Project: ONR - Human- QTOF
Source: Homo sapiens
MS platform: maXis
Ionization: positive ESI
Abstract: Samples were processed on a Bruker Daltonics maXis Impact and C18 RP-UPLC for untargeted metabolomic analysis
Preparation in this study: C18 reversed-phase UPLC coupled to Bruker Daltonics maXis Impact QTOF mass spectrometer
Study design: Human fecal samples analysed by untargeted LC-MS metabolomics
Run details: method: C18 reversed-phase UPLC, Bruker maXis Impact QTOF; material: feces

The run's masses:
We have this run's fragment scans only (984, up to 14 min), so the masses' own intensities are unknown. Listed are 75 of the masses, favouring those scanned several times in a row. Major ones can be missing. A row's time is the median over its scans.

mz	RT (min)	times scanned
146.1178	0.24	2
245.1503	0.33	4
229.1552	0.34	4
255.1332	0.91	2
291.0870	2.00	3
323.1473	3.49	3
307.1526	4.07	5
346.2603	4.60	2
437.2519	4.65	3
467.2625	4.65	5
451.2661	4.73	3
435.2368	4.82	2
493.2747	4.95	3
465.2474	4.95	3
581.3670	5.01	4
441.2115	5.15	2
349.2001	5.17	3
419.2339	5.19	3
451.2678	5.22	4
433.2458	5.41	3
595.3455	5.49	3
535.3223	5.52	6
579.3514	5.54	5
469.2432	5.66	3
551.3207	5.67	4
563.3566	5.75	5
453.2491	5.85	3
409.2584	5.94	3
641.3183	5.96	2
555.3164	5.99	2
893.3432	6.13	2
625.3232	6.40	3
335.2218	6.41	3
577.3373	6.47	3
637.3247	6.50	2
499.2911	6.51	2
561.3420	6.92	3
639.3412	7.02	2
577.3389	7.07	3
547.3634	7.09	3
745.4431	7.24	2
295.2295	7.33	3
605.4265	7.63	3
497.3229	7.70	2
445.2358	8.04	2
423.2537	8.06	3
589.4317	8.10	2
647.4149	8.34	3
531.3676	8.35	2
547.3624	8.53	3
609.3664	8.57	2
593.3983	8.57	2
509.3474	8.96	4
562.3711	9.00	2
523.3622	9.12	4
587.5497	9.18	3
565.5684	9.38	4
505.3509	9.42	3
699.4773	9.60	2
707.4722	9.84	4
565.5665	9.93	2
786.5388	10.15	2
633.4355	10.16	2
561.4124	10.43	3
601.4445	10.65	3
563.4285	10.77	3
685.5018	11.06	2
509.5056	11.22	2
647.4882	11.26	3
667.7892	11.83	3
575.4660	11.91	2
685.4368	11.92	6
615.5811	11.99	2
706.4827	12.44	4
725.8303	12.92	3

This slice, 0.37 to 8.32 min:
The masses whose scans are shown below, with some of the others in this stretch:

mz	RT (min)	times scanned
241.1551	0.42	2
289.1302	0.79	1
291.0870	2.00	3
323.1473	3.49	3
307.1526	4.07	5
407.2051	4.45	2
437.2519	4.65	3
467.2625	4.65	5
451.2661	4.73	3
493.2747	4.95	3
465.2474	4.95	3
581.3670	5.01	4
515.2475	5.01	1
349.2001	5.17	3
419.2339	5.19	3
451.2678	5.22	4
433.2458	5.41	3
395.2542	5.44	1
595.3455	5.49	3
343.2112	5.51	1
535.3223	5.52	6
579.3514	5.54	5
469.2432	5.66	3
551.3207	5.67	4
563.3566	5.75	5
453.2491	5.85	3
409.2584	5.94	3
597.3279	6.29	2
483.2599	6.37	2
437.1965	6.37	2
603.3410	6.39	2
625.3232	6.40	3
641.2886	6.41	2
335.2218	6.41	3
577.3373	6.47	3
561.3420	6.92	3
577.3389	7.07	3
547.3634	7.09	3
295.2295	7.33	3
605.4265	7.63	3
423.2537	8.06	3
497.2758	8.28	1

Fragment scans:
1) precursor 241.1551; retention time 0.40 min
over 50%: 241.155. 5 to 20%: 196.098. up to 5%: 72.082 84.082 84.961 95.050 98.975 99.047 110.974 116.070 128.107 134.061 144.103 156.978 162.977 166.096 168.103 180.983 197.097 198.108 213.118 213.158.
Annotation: Losses from the precursor: C2H7N to 196.098. Low-mass fragments fit 116.070 C5H10NO2+, 84.082 C5H10N+, 72.082 C4H10N+. Ranked ion formulas (unconfirmed): C12H21N2O3+ 0.20. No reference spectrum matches.

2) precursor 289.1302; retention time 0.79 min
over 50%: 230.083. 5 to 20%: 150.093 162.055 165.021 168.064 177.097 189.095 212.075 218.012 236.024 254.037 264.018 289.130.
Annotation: Ranked ion formulas (unconfirmed): C14H17N4O3+ 0.09. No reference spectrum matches.

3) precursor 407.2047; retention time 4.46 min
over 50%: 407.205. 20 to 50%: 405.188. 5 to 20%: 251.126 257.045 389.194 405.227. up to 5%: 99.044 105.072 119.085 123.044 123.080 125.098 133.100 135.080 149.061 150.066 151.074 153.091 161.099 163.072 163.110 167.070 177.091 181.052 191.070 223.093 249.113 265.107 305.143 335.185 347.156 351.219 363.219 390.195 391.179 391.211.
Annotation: Ion formula probably C20H32NaO7+. This scan alone may not settle the call.

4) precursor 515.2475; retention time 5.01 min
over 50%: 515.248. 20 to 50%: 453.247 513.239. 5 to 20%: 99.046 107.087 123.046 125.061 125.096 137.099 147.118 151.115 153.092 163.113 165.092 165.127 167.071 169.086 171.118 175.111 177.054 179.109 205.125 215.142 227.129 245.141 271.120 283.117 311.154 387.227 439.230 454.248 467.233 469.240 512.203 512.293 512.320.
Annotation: Losses from the precursor: CH2O2 to 469.240. Low-mass fragments fit 107.087 C8H11+, 99.046 C5H7O2+. No confident formula. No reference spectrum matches.

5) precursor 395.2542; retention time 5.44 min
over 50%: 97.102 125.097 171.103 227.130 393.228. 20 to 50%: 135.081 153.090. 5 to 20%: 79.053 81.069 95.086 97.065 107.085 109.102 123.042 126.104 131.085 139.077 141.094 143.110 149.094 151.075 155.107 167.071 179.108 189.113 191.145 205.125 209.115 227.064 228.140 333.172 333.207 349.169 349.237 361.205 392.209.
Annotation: Low-mass fragments fit 141.094 C8H13O2+, 97.102 C7H13+. No confident formula. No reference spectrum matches.

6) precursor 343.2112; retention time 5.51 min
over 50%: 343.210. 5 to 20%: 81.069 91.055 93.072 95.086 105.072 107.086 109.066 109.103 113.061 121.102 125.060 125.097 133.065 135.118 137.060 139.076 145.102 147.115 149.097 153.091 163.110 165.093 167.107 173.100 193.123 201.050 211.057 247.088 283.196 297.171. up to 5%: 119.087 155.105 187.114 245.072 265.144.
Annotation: Ion formula probably C18H31O6+. This spectrum alone may not be enough to confirm it.
Assigned peaks:
  81.069 = C6H9+
  91.055 = C7H7+
  93.072 = C7H9+
  95.086 = C7H11+
  105.072 = C8H9+
  107.086 = C8H11+
  109.066 = C7H9O+
  109.103 = C8H13+
  113.061 = C6H9O2+
  119.087 = C9H11+
  121.102 = C9H13+
  125.060 = C7H9O2+
  125.097 = C8H13O+
  133.065 = C9H9O+
  135.118 = C10H15+
  137.060 = C8H9O2+
  139.076 = C8H11O2+
  145.102 = C11H13+
  149.097 = C10H13O+
  153.091 = C9H13O2+
  165.093 = C10H13O2+
  167.107 = C10H15O2+
  187.114 = C13H15O+
  193.123 = C12H17O2+
  265.144 = C15H21O4+
  297.171 = C16H25O5+
  343.210 = C18H31O6+ precursor

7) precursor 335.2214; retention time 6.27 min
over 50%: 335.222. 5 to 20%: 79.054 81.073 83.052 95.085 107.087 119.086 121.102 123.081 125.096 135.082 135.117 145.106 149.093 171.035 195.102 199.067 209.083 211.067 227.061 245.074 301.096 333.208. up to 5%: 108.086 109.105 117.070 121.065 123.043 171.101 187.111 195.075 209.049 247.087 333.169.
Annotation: Ion formula probably C20H31O4+. This scan alone may not settle the call.

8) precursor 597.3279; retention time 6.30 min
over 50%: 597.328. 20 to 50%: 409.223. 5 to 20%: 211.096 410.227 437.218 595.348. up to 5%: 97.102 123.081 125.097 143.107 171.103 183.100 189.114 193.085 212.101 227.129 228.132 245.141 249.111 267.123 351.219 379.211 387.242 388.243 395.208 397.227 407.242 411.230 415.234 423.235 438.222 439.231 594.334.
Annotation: Ion formula probably C29H50NaO11+.
Assigned peaks:
  125.097 = C8H13O+
  171.103 = C9H15O3+
  183.100 = C8H16NaO3+
  189.114 = C9H17O4+
  437.218 = C21H34NaO8+
  597.328 = C29H50NaO11+ precursor

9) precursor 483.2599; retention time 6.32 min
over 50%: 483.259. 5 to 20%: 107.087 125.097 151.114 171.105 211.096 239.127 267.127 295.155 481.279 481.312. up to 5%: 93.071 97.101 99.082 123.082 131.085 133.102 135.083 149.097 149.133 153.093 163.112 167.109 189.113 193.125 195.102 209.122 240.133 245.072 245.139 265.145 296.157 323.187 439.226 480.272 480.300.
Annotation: Likely formula C23H40O9 ([M+Na]+, ion C23H40NaO9+). Likely class: Glycerolipids.
Assigned peaks:
  93.071 = C7H9+
  97.101 = C7H13+
  99.082 = C6H11O+
  107.087 = C8H11+
  123.082 = C8H11O+
  125.097 = C8H13O+
  133.102 = C10H13+
  135.083 = C9H11O+
  149.097 = C10H13O+
  149.133 = C11H17+
  151.114 = C10H15O+
  153.093 = C9H13O2+
  167.109 = C10H15O2+
  189.113 = C9H17O4+
  193.125 = C12H17O2+
  267.127 = C14H19O5+
  483.259 = C23H40NaO9+ precursor

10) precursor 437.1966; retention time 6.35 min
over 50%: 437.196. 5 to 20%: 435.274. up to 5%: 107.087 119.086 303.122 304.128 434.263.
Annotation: Ion formula probably C24H30NaO6+. This scan alone may not settle the call.

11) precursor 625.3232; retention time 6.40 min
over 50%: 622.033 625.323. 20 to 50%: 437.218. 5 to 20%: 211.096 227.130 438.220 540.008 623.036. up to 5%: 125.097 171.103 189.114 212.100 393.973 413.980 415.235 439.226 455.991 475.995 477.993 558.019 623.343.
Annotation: Composition C30H50NaO12+; not identified further.

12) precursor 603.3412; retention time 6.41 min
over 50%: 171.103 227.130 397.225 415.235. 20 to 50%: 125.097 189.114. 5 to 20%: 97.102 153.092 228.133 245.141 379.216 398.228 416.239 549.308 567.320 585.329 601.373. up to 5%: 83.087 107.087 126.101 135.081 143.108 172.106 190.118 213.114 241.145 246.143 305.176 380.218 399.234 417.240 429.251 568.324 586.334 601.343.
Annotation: Ion formula probably C30H51O12+.
Assigned peaks:
  97.102 = C7H13+
  125.097 = C8H13O+
  153.092 = C9H13O2+
  171.103 = C9H15O3+
  189.114 = C9H17O4+
  227.130 = C12H19O4+
  245.141 = C12H21O5+
  379.216 = C21H31O6+
  397.225 = C21H33O7+
  415.235 = C21H35O8+
  549.308 = C30H45O9+
  567.320 = C30H47O10+
  585.329 = C30H49O11+

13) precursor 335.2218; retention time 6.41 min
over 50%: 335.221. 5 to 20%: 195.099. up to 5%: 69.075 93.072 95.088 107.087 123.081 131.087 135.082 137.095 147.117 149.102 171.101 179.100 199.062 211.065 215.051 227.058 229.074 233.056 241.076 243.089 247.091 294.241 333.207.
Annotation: Ion formula probably C20H31O4+. This scan alone may not settle the call.

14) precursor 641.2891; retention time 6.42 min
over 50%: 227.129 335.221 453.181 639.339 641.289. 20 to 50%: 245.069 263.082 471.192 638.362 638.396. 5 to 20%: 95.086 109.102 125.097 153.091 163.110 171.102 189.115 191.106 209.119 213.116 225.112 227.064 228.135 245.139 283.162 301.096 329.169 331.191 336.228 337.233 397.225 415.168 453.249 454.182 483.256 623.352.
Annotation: Low-mass fragments fit 109.102 C8H13+, 95.086 C7H11+. No confident formula. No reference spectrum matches.

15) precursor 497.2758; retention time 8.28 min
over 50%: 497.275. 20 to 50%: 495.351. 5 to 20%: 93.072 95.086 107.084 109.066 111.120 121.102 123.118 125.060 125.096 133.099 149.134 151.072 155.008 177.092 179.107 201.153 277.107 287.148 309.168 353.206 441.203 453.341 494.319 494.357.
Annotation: Low-mass fragments fit 149.134 C11H17+, 123.118 C9H15+, 95.086 C7H11+. No confident formula. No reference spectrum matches.

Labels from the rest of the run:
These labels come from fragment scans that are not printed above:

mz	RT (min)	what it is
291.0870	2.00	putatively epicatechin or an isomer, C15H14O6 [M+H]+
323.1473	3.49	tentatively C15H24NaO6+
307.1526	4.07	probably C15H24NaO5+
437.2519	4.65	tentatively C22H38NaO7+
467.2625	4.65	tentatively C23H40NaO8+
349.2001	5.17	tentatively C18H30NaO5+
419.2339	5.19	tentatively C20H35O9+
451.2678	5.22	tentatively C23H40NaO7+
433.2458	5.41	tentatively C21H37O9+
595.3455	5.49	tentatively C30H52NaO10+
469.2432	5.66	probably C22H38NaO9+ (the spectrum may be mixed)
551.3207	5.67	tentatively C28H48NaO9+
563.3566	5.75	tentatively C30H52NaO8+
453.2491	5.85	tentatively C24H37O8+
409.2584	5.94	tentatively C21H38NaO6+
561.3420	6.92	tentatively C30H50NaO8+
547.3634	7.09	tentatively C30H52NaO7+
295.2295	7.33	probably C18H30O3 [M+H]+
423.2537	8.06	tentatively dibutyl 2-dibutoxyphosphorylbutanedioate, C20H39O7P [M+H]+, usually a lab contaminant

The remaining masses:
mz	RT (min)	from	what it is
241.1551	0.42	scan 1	unassigned
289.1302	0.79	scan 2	unassigned
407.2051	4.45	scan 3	tentatively C20H32NaO7+
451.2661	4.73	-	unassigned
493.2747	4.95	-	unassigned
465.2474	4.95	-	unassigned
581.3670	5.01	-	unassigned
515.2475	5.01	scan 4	unassigned
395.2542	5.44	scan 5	unassigned
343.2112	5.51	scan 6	tentatively C18H31O6+
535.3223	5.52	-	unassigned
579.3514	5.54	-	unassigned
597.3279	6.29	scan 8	tentatively C29H50NaO11+
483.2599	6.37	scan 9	probably C23H40O9 [M+Na]+
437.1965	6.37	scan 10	tentatively C24H30NaO6+
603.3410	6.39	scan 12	tentatively C30H51O12+
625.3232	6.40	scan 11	probably C30H50NaO12+
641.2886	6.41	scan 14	unassigned
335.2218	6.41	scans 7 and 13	tentatively C20H31O4+
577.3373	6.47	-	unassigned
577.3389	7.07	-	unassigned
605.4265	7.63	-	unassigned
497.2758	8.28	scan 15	unassigned